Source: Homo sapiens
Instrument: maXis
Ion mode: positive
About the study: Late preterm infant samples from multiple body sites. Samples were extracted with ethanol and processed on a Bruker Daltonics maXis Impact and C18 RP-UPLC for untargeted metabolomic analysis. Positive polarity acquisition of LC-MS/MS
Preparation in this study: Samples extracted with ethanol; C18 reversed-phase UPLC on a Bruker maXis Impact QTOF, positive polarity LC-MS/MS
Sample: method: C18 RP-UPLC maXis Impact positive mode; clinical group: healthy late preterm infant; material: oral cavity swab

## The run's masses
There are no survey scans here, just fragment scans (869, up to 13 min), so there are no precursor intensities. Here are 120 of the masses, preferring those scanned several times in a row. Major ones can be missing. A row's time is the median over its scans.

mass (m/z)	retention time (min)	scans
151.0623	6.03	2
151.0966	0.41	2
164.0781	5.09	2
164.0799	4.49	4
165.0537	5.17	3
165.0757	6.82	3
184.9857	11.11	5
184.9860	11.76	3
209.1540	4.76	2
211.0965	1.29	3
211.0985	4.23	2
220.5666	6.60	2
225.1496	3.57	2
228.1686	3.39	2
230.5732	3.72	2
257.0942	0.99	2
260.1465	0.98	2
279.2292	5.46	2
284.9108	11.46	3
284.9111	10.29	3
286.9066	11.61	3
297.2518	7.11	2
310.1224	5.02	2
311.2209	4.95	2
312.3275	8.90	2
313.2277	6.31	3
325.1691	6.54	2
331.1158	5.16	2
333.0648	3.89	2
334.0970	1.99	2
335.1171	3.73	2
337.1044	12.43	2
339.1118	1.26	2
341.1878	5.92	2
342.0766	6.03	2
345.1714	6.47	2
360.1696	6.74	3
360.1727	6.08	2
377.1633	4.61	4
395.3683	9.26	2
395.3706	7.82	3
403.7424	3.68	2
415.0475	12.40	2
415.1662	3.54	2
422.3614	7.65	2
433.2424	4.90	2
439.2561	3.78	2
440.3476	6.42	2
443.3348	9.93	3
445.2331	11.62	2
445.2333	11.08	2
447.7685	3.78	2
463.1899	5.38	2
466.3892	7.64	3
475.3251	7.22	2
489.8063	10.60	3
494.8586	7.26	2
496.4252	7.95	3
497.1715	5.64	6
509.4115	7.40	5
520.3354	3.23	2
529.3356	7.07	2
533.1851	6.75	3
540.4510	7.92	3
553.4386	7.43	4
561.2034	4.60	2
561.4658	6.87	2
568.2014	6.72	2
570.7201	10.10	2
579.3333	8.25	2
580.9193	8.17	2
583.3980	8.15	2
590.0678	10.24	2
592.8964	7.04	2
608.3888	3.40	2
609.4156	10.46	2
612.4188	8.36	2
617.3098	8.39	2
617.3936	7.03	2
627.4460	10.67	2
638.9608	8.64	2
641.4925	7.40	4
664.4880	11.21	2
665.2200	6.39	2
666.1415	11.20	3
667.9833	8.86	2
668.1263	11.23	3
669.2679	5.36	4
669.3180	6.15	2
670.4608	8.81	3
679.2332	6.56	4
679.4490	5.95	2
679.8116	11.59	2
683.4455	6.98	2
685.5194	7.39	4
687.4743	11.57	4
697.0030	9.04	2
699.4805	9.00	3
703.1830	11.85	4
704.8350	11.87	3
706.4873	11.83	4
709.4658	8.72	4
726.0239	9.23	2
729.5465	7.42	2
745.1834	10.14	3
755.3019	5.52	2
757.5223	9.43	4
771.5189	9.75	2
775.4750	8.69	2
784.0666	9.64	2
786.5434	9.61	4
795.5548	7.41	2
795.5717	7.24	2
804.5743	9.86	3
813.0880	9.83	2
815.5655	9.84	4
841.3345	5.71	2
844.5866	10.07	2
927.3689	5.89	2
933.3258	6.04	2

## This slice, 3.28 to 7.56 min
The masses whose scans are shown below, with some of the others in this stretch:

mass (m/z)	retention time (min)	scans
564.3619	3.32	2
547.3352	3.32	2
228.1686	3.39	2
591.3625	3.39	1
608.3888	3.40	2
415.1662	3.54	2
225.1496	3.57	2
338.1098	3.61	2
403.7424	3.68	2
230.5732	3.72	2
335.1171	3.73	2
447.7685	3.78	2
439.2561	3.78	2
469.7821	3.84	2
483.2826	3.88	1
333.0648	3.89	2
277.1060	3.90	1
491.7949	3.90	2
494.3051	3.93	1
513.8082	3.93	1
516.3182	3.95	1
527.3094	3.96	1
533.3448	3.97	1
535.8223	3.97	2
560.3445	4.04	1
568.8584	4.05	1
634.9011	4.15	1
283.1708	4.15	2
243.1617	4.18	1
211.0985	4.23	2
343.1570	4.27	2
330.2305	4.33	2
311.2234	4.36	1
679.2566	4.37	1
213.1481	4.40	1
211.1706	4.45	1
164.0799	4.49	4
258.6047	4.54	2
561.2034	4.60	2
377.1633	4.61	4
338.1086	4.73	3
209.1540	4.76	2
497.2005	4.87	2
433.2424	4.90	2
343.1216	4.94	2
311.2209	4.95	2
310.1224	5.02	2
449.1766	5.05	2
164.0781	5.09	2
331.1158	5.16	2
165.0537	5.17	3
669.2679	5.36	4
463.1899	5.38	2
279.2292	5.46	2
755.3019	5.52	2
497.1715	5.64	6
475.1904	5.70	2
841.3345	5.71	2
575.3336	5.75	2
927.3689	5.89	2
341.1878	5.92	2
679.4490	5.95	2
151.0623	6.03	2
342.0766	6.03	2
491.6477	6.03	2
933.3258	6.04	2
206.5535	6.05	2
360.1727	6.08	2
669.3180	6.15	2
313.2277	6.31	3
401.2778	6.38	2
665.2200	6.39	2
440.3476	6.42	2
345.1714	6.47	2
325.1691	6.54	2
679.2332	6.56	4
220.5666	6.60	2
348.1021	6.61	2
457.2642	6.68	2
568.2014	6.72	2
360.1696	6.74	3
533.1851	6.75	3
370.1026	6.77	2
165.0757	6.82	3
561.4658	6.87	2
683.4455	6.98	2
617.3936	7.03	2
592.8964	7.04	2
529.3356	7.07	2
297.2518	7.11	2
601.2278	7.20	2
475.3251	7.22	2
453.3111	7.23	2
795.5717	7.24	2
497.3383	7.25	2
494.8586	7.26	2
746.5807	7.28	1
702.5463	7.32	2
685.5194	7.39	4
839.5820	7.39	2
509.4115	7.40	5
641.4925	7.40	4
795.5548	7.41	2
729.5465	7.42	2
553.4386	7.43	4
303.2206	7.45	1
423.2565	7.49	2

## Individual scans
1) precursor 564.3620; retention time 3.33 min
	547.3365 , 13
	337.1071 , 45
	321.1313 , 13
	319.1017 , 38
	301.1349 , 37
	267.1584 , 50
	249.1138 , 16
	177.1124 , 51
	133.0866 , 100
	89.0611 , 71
[M+NH4]+ of C24H50O13, probably dodecaethylene glycol, OCCOCCOCCOCCOCCOCCOCCOCCOCCOCCOCCOCCO. Likely class: Organooxygen compounds.
Peak formulas, by exact mass:
  547.3365 C24H51O13+ loss of NH3
  267.1584 C15H23O4+
  249.1138 C14H17O4+
  177.1124 C8H17O4+ (piece *CCOCCOCCOCCO)
  133.0866 C6H13O3+ (piece *CCOCCOCCO)
  89.0611 C4H9O2+ (piece *CCOCCO)
Possible structures for C24H50O13 [M+NH4]+ (probability):
  dodecaethylene glycol, OCCOCCOCCOCCOCCOCCOCCOCCOCCOCCOCCOCCO 0.81
  something else 0.19

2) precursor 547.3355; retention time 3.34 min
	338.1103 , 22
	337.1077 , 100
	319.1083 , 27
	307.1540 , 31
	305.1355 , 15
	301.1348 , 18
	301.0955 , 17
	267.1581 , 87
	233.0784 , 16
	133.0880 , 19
Comes out with scan 1, and the two masses fit one molecule, C24H50O13, as [M+NH4]+ there and [M+H]+ here. So this ion is probably C24H51O13+.

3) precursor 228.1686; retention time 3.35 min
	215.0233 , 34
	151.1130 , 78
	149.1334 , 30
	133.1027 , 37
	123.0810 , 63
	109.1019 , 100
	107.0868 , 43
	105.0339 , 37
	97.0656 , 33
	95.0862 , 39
C13H23O3+; most likely C13H22O3 as [M+H]+. No structure assigned. What was isolated is the M+1 isotope of that ion.

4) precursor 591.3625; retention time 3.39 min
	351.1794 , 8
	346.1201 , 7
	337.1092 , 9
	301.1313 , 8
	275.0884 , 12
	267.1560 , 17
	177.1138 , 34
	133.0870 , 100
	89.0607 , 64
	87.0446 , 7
C26H54O14, [M+H]+: HO-PEG13-OH or an isomer (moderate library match). OCCOCCOCCOCCOCCOCCOCCOCCOCCOCCOCCOCCOCCO.
Peak formulas, by exact mass:
  177.1138 C8H17O4+
  133.0870 C6H13O3+
  89.0607 C4H9O2+
  87.0446 C4H7O2+

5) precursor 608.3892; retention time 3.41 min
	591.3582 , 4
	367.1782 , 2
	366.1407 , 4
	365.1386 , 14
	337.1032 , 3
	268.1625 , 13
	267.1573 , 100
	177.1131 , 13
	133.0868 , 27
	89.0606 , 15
Elutes with scan 4, and together they fit one molecule, C26H54O14, as [M+H]+ there and [M+NH4]+ here. That would make the ion C26H58NO14+.

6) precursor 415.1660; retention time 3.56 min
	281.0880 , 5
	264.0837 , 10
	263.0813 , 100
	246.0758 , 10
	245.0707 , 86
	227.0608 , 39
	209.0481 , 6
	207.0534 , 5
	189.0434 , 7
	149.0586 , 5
Best ion formula, uncertain: C30H23O2+. May be an in-source fragment. Some main peaks are unassigned, so the spectrum may be mixed.

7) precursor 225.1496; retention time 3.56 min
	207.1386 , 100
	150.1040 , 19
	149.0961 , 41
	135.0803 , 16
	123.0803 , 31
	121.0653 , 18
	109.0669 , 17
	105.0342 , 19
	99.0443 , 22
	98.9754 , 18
Composition C13H21O3+; not identified further. A better scan would help confirm this.
Peak formulas, by exact mass:
  207.1386 C13H19O2+ loss of H2O
  149.0961 C10H13O+ loss of C3H8O2
  135.0803 C9H11O+ loss of C4H10O2
  123.0803 C8H11O+
  121.0653 C8H9O+
  109.0669 C7H9O+
  105.0342 C7H5O+
  99.0443 C5H7O2+

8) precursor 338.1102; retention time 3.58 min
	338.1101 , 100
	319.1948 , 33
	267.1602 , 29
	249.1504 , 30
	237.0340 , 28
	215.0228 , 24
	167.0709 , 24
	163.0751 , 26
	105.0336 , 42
Tentatively Diethylene glycol dibenzoate, O=C(OCCOCCOC(=O)c1ccccc1)c1ccccc1 (C18H18O5, [M+Na]+). What was isolated is the M+1 isotope of that ion.

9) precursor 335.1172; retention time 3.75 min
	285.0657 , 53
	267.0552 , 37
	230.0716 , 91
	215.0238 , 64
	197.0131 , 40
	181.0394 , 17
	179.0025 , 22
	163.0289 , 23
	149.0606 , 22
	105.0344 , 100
Formula candidates: C15H19N4O3S+ 0.47. Precursor loses C5H8 to 267.0552.

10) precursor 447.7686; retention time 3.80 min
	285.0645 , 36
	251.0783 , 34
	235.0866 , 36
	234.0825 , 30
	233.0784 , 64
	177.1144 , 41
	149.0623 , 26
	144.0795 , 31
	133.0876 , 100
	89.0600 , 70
Low-mass fragments fit 89.0600 C4H9O2+. Commonly read as 89.0600 (polyethylene glycol unit), though other structures fit.

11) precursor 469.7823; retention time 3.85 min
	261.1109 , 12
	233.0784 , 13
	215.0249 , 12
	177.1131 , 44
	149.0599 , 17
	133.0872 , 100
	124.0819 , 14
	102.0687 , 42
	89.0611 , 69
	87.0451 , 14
Low-mass fragments fit 89.0611 C4H9O2+, 87.0451 C4H7O2+. Commonly read as 89.0611 (polyethylene glycol unit), though other structures fit.

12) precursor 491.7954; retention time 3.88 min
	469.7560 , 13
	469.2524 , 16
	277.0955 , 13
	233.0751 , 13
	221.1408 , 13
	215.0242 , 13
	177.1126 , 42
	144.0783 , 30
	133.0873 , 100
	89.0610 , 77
Low-mass fragments fit 89.0610 C4H9O2+. Commonly read as 89.0610 (polyethylene glycol unit), though other structures fit.

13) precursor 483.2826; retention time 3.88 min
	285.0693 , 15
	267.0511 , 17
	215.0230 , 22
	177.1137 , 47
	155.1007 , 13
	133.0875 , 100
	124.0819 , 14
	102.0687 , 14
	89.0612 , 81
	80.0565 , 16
Best ion formula, uncertain: C22H43O11+.
Peak formulas, by exact mass:
  177.1137 C8H17O4+
  133.0875 C6H13O3+
  89.0612 C4H9O2+

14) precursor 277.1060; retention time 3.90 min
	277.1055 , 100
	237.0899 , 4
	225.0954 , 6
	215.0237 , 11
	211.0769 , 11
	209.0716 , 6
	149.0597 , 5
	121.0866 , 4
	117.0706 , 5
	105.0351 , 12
Best ion formula, uncertain: C13H18NaO5+. A better scan would help confirm this.

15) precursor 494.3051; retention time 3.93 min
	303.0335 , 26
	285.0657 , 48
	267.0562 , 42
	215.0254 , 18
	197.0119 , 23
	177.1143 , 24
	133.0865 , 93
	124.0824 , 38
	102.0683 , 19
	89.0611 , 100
Low-mass fragments fit 89.0611 C4H9O2+. Commonly read as 89.0611 (polyethylene glycol unit), though other structures fit.

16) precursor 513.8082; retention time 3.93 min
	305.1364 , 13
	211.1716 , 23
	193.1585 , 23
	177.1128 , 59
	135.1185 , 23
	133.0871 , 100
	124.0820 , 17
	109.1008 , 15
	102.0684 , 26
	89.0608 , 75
Low-mass fragments fit 135.1185 C10H15+, 89.0608 C4H9O2+. Commonly read as 89.0608 (polyethylene glycol unit), though other structures fit.

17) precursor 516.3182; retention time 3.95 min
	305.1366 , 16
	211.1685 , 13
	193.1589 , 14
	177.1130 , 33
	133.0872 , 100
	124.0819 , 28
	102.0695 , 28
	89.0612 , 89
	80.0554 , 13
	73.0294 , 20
Best ion formula, uncertain: C26H46NO9+. A better scan would help confirm this.
Peak formulas, by exact mass:
  211.1685 C13H23O2+
  193.1589 C13H21O+
  177.1130 C8H17O4+
  133.0872 C6H13O3+
  89.0612 C4H9O2+
  73.0294 C3H5O2+

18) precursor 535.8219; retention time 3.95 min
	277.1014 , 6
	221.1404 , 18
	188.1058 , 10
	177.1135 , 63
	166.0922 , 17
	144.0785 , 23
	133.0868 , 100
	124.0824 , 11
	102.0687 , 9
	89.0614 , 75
Low-mass fragments fit 89.0614 C4H9O2+. Commonly read as 89.0614 (polyethylene glycol unit), though other structures fit.

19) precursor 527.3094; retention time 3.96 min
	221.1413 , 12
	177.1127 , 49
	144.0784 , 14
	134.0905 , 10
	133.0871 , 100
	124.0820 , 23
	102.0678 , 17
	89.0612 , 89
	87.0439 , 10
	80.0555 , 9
Best ion formula, uncertain: C24H47O12+. A better scan would help confirm this.
Peak formulas, by exact mass:
  221.1413 C10H21O5+
  177.1127 C8H17O4+
  133.0871 C6H13O3+
  89.0612 C4H9O2+
  87.0439 C4H7O2+
Possible structures for C24H46O12 [M+H]+ (probability):
  C#COCCOCCOCCOCCOCCOCCOCCOCCOCCOCCOCCO 0.07
  C=C(C)C(=O)OCCOCCOCCOCCOCCOCCOCCOCCOCCOCCO 0.04
  something else 0.89

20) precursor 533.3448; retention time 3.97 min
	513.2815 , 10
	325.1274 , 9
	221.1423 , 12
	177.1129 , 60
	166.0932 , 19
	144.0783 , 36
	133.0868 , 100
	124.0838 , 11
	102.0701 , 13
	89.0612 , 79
Low-mass fragments fit 89.0612 C4H9O2+. Commonly read as 89.0612 (polyethylene glycol unit), though other structures fit.

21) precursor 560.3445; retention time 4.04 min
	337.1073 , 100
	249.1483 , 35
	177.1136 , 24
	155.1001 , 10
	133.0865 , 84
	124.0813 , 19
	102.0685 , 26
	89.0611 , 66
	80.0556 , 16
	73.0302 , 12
Low-mass fragments fit 89.0611 C4H9O2+, 73.0302 C3H5O2+. Commonly read as 89.0611 (polyethylene glycol unit), though other structures fit.

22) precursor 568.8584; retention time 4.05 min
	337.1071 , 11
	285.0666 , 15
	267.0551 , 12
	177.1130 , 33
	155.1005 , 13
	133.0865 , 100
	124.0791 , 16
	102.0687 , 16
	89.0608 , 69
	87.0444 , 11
Low-mass fragments fit 89.0608 C4H9O2+, 87.0444 C4H7O2+. Commonly read as 89.0608 (polyethylene glycol unit), though other structures fit.

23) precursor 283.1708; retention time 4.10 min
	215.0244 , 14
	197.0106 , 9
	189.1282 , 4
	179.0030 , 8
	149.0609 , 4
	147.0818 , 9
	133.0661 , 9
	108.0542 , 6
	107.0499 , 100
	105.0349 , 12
Best ion formula, uncertain: C19H23O2+. A better scan would help confirm this.
Peak formulas, by exact mass:
  189.1282 C13H17O+ loss of C6H6O
  149.0609 C9H9O2+
  147.0818 C10H11O+
  133.0661 C9H9O+
  107.0499 C7H7O+
  105.0349 C7H5O+

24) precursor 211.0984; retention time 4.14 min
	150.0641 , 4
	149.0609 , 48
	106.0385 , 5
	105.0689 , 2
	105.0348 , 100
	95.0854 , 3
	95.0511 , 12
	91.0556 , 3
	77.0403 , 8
[M+H]+ of C11H14O4, probably 2-(2-Hydroxyethoxy)ethyl benzoate, O=C(OCCOCCO)c1ccccc1. Likely class: Benzene and substituted derivatives.
Peak formulas, by exact mass:
  149.0609 C9H9O2+ (piece *CCOC(=O)c1ccccc1)
  105.0348 C7H5O+ benzoyl
  95.0511 C6H7O+
  77.0403 C6H5+ phenyl
Possible structures for C11H14O4 [M+H]+ (probability):
  2-(2-Hydroxyethoxy)ethyl benzoate, O=C(OCCOCCO)c1ccccc1 0.74
  something else 0.26

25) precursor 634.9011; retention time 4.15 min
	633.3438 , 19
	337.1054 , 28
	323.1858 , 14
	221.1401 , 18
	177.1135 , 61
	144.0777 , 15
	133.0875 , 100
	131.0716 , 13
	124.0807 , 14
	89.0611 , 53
Low-mass fragments fit 89.0611 C4H9O2+. Commonly read as 89.0611 (polyethylene glycol unit), though other structures fit.

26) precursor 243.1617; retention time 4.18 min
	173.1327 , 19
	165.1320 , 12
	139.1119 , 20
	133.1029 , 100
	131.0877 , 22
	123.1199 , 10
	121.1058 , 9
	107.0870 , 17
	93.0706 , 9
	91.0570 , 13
Best ion formula, uncertain: C13H23O4+.
Peak formulas, by exact mass:
  139.1119 C9H15O+
  133.1029 C10H13+
  131.0877 C10H11+
  107.0870 C8H11+
  93.0706 C7H9+

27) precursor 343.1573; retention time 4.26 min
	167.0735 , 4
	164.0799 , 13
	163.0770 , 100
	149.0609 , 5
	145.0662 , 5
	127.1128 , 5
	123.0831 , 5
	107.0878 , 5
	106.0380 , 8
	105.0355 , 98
[M+H]+ of C20H22O5; a weak lead is Di(propylene glycol) dibenzoate, CC(COCC(C)OC(=O)c1ccccc1)OC(=O)c1ccccc1 or something close to it. A better scan would help confirm this.
Peak formulas, by exact mass:
  163.0770 C10H11O2+
  149.0609 C9H9O2+
  145.0662 C10H9O+
  127.1128 C8H15O+
  123.0831 C8H11O+
  107.0878 C8H11+
  105.0355 C7H5O+
Possible structures for C20H22O5 [M+H]+ (probability):
  Di(propylene glycol) dibenzoate, CC(COCC(C)OC(=O)c1ccccc1)OC(=O)c1ccccc1 0.36
  3-(3-benzoyloxypropoxy)propyl benzoate, O=C(OCCCOCCCOC(=O)c1ccccc1)c1ccccc1 0.08
  2-(2-benzoyloxypropoxy)propyl benzoate, CC(COC(=O)c1ccccc1)OCC(C)OC(=O)c1ccccc1 0.07
  3-(2-benzoyloxypropoxy)propyl benzoate, CC(COCCCOC(=O)c1ccccc1)OC(=O)c1ccccc1 0.03
  something else 0.46

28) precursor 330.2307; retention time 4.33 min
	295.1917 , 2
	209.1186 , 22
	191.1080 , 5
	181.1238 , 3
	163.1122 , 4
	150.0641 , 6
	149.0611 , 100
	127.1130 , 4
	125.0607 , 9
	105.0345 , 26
C17H32NO5+; most likely C17H28O5 as [M+NH4]+. No structure assigned. A better scan would help confirm this.
Peak formulas, by exact mass:
  149.0611 C9H9O2+
  125.0607 C7H9O2+
  105.0345 C7H5O+

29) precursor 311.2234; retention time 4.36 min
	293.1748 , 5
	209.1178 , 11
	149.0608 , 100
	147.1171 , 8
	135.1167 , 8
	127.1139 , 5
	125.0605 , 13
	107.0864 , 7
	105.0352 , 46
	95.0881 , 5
Best ion formula, uncertain: C18H31O4+.
Peak formulas, by exact mass:
  209.1178 C12H17O3+
  149.0608 C9H9O2+
  147.1171 C11H15+
  135.1167 C10H15+
  127.1139 C8H15O+
  125.0605 C7H9O2+
  107.0864 C8H11+
  105.0352 C7H5O+

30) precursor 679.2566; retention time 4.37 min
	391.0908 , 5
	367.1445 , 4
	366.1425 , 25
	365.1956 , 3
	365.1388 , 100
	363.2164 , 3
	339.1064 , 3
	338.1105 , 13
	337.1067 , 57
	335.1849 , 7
Formula candidates: C33H43O15+ 0.27.

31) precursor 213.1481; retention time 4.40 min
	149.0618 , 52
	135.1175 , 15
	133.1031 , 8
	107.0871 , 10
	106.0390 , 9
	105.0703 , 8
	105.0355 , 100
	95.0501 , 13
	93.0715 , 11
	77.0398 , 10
Low-mass fragments fit 107.0871 C8H11+, 93.0715 C7H9+.

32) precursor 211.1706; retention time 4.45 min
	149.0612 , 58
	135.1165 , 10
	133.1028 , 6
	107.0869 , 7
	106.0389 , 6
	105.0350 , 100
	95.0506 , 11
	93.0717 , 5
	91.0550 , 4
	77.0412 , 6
Composition C13H23O2+; not identified further. Some main peaks are unassigned, so the spectrum may be mixed.

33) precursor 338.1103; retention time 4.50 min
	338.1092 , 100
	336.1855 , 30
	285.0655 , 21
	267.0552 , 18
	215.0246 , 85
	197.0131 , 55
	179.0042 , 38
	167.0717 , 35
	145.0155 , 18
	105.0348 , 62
Best ion formula, uncertain: C18H18NaO5+. What was isolated is the M+1 isotope of that ion.

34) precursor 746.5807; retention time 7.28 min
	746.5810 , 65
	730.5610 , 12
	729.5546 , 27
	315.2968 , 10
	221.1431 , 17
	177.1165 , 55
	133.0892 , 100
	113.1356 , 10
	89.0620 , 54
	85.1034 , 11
Formula candidates: C41H80NO10+ 0.37. Precursor loses NH3 to 729.5546. Low-mass fragments fit 89.0620 C4H9O2+, 85.1034 C6H13+. Commonly read as 89.0620 (polyethylene glycol unit), though other structures fit.

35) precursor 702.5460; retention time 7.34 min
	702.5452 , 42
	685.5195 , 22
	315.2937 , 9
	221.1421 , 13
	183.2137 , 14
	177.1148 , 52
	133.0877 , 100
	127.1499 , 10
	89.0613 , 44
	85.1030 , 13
[M+NH4]+ of C35H72O12; a weak lead is CCCCCCCCCCCCCOCCOCCOCCOCCOCCOCCOCCOCCOCCOCCOCCO or something close to it. Likely class: Organooxygen compounds. A better scan would help confirm this.
Peak formulas, by exact mass:
  702.5452 C35H76NO12+ precursor
  685.5195 C35H73O12+ loss of NH3
  183.2137 C13H27+
  177.1148 C8H17O4+
  133.0877 C6H13O3+
  127.1499 C9H19+
  89.0613 C4H9O2+
  85.1030 C6H13+
Possible structures for C35H72O12 [M+NH4]+ (probability):
  CCCCCCCCCCCCCOCCOCCOCCOCCOCCOCCOCCOCCOCCOCCOCCO 0.33
  CC(C)CCCCCCCCCCOCCOCCOCCOCCOCCOCCOCCOCCOCCOCCOCCO 0.06
  something else 0.61

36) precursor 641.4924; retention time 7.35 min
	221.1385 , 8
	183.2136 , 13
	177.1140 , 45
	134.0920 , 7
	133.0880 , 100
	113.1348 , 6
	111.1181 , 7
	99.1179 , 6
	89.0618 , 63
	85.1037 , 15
C33H69O11+; most likely C33H68O11 as [M+H]+. No structure assigned. A better scan would help confirm this.
Peak formulas, by exact mass:
  221.1385 C10H21O5+
  183.2136 C13H27+
  177.1140 C8H17O4+
  133.0880 C6H13O3+
  113.1348 C8H17+
  111.1181 C8H15+
  99.1179 C7H15+
  89.0618 C4H9O2+
Possible structures for C33H68O11 [M+H]+ (probability):
  C13-Alcohol-10-ethoxylate, CCCCCCCCCCCCCOCCOCCOCCOCCOCCOCCOCCOCCOCCOCCO 0.24
  something else 0.76

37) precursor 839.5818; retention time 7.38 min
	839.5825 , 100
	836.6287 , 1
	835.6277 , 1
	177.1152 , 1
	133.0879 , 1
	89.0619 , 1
Best ion formula, uncertain: C41H84NaO15+. A better scan would help confirm this.
Peak formulas, by exact mass:
  839.5825 C41H84NaO15+ precursor
  177.1152 C8H17O4+
  133.0879 C6H13O3+
  89.0619 C4H9O2+
Possible structures for C41H84O15 [M+Na]+ (probability):
  CCCCCCCCCCCCCOCCOCCOCCOCCOCCOCCOCCOCCOCCOCCOCCOCCOCCOCCO 0.29
  CC(C)CCCCCCCCCCOCCOCCOCCOCCOCCOCCOCCOCCOCCOCCOCCOCCOCCOCCO 0.03
  something else 0.68

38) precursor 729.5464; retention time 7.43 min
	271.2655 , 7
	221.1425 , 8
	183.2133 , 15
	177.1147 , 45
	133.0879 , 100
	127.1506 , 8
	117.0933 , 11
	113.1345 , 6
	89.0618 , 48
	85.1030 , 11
Low-mass fragments fit 127.1506 C9H19+, 117.0933 C6H13O2+, 113.1345 C8H17+, 89.0618 C4H9O2+, 85.1030 C6H13+. Commonly read as 89.0618 (polyethylene glycol unit), though other structures fit.

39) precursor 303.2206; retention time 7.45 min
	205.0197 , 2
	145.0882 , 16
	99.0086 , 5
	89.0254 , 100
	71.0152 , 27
C16H31O5+; most likely C16H30O5 as [M+H]+. No structure assigned. A better scan would help confirm this.
Peak formulas, by exact mass:
  145.0882 C7H13O3+
  99.0086 C4H3O3+
  89.0254 C3H5O3+
Possible structures for C16H30O5 [M+H]+ (probability):
  dibutyl 2-butoxybutanedioate, CCCCOC(=O)CC(OCCCC)C(=O)OCCCC 0.47
  bis(2-methylpropyl) 2-(2-methylpropoxy)butanedioate, CC(C)COC(=O)CC(OCC(C)C)C(=O)OCC(C)C 0.08
  something else 0.45

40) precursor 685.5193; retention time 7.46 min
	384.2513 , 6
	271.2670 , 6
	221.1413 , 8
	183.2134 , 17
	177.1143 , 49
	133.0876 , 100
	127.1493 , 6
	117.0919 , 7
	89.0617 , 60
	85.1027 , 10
Appears at about the same time as scan 35, and together they fit one molecule, C35H72O12, as [M+NH4]+ there and [M+H]+ here. [M+H]+ of C35H72O12; a weak lead is CCCCCCCCCCCCCOCCOCCOCCOCCOCCOCCOCCOCCOCCOCCOCCO or something close to it. Likely class: Organooxygen compounds.
Peak formulas, by exact mass:
  271.2670 C17H35O2+
  221.1413 C10H21O5+
  183.2134 C13H27+
  177.1143 C8H17O4+
  133.0876 C6H13O3+
  127.1493 C9H19+
  117.0919 C6H13O2+
  89.0617 C4H9O2+
  85.1027 C6H13+
Possible structures for C35H72O12 [M+H]+ (probability):
  CCCCCCCCCCCCCOCCOCCOCCOCCOCCOCCOCCOCCOCCOCCOCCO 0.42
  CC(C)CCCCCCCCCCOCCOCCOCCOCCOCCOCCOCCOCCOCCOCCOCCO 0.05
  something else 0.53

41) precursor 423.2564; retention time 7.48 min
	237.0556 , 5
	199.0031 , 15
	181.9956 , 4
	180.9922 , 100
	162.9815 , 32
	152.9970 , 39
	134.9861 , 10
C20H40O7P+; most likely C20H39O7P as [M+H]+. No structure assigned. A better scan would help confirm this.
Peak formulas, by exact mass:
  237.0556 C8H14O6P+
  180.9922 C4H6O6P+
  162.9815 C4H4O5P+
  152.9970 C3H6O5P+
  134.9861 C3H4O4P+
Possible structures for C20H39O7P [M+H]+ (probability):
  dibutyl 2-dibutoxyphosphorylbutanedioate, CCCCOC(=O)CC(C(=O)OCCCC)P(=O)(OCCCC)OCCCC 0.45
  something else 0.55

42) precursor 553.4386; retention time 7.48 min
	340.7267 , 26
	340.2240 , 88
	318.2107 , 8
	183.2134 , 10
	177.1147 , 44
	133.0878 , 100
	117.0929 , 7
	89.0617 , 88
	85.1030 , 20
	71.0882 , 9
Best ion formula, uncertain: C29H61O9+. A better scan would help confirm this.
Peak formulas, by exact mass:
  183.2134 C13H27+
  177.1147 C8H17O4+
  133.0878 C6H13O3+
  117.0929 C6H13O2+
  89.0617 C4H9O2+
  85.1030 C6H13+
Possible structures for C29H60O9 [M+H]+ (probability):
  CCCCCCCCCCCCCOCCOCCOCCOCCOCCOCCOCCOCCO 0.15
  something else 0.85

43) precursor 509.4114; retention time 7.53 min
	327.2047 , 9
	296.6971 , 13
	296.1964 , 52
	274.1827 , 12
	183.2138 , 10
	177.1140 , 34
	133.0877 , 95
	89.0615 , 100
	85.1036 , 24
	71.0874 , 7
C27H57O8+; most likely C27H56O8 as [M+H]+. No structure assigned. Likely class: Organooxygen compounds. A better scan would help confirm this.
Peak formulas, by exact mass:
  327.2047 C14H31O8+
  183.2138 C13H27+
  85.1036 C6H13+
  71.0874 C5H11+
Possible structures for C27H56O8 [M+H]+ (probability):
  CCCCCCCCCCCCCOCCOCCOCCOCCOCCOCCOCCO 0.10
  CC(C)CCCCCCCCCCOCCOCCOCCOCCOCCOCCOCCO 0.08
  something else 0.82

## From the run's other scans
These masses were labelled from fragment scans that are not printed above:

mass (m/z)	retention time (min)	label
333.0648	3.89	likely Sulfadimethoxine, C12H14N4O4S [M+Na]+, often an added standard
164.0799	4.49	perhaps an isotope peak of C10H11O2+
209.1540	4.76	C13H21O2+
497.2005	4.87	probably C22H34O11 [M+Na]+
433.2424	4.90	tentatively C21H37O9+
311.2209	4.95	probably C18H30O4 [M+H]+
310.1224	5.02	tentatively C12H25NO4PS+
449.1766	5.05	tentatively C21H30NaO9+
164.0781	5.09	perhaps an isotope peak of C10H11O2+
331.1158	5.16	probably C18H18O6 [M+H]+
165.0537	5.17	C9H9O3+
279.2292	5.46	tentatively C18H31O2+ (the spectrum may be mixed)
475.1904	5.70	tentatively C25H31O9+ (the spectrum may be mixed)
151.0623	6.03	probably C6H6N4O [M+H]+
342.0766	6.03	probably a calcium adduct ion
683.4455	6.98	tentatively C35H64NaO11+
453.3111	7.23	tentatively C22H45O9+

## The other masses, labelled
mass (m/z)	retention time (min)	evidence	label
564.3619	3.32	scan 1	likely dodecaethylene glycol, C24H50O13 [M+NH4]+, usually a lab contaminant
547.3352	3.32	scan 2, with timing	probably [M+H]+ of the molecule that gives 564.3619 (likely dodecaethylene glycol), usually a lab contaminant
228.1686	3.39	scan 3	perhaps an isotope peak of C13H23O3+
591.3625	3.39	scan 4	tentatively HO-PEG13-OH or an isomer, C26H54O14 [M+H]+, usually a lab contaminant
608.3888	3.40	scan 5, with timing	probably [M+NH4]+ of the molecule that gives 591.3625 (tentatively HO-PEG13-OH or an isomer), usually a lab contaminant
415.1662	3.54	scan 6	tentatively C30H23O2+ (the spectrum may be mixed)
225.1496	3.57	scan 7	probably C13H21O3+
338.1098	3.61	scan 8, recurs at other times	perhaps an isotope peak of C18H18NaO5+ (perhaps background, or a peak's tail)
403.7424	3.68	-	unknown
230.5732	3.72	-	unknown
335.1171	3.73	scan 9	unknown
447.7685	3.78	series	probably an ethoxylated polymer, in a series with steps of C2H4O
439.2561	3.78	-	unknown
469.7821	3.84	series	probably an ethoxylated polymer, in a series with steps of C2H4O
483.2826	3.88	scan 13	tentatively C22H43O11+
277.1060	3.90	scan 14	tentatively C13H18NaO5+
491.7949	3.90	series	probably an ethoxylated polymer, in a series with steps of C2H4O
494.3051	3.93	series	probably an ethoxylated polymer, in a series with steps of C2H4O
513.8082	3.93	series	probably an ethoxylated polymer, in a series with steps of C2H4O
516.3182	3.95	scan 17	tentatively C26H46NO9+, in a PEG-type series, so probably a contaminant
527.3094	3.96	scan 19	tentatively C24H47O12+
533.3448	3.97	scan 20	unknown
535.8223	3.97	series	probably an ethoxylated polymer, in a series with steps of C2H4O
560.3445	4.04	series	probably an ethoxylated polymer, in a series with steps of C2H4O
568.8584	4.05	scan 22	unknown
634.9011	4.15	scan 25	unknown
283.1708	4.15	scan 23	tentatively C19H23O2+
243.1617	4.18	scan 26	tentatively C13H23O4+
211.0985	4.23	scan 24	likely 2-(2-Hydroxyethoxy)ethyl benzoate, C11H14O4 [M+H]+, usually a lab contaminant
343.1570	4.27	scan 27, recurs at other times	tentatively Di(propylene glycol) dibenzoate or an isomer, C20H22O5 [M+H]+, usually a lab contaminant (perhaps background, or a peak's tail)
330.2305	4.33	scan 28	probably C17H28O5 [M+NH4]+
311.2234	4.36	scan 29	tentatively C18H31O4+
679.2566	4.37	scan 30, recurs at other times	unknown (perhaps background, or a peak's tail)
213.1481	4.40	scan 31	unknown
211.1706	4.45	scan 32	probably C13H23O2+ (the spectrum may be mixed)
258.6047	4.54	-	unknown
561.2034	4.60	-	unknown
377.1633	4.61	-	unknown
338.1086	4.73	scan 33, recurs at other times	perhaps an isotope peak of C18H18NaO5+ (perhaps background, or a peak's tail)
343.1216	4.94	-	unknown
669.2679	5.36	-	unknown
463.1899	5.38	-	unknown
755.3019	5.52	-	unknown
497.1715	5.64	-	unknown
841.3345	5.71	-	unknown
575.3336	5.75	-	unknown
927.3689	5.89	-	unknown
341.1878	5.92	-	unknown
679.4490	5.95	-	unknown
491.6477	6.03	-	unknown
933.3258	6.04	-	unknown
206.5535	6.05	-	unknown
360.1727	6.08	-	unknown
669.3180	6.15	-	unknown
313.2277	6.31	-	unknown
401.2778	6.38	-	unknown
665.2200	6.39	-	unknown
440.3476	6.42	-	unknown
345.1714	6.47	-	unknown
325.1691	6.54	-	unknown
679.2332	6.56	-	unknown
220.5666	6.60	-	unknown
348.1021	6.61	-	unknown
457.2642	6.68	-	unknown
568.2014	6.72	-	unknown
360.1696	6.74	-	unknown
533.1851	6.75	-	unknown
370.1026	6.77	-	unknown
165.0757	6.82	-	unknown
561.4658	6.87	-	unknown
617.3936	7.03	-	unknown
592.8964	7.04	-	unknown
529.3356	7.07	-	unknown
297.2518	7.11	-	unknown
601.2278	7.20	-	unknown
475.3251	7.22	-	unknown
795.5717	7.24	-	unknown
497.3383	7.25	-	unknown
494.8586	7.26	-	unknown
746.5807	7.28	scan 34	unknown
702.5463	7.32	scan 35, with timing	probably [M+NH4]+ of the molecule that gives 685.5194 (C35H72O12), usually a lab contaminant
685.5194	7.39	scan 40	tentatively CCCCCCCCCCCCCOCCOCCOCCOCCOCCOCCOCCOCCOCCOCCOCCO or an isomer, C35H72O12 [M+H]+, usually a lab contaminant
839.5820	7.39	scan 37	tentatively C41H84NaO15+
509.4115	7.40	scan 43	probably C27H56O8 [M+H]+
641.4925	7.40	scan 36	probably C33H68O11 [M+H]+
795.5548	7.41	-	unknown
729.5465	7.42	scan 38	unknown
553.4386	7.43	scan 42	tentatively C29H61O9+
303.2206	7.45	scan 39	probably C16H30O5 [M+H]+
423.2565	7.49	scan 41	probably C20H39O7P [M+H]+

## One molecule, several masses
- At 3.32 min, 2 masses probably come from one molecule, likely dodecaethylene glycol (C24H50O13), usually a lab contaminant: 564.3619 [M+NH4]+ and 547.3352 [M+H]+.
- At 3.39 min, 2 masses probably come from one molecule, tentatively HO-PEG13-OH or an isomer (C26H54O14), usually a lab contaminant: 591.3625 [M+H]+ and 608.3888 [M+NH4]+.
- At 7.39 min, 2 masses probably come from one molecule, tentatively CCCCCCCCCCCCCOCCOCCOCCOCCOCCOCCOCCOCCOCCOCCOCCO or an isomer (C35H72O12), usually a lab contaminant: 685.5194 [M+H]+ and 702.5463 [M+NH4]+.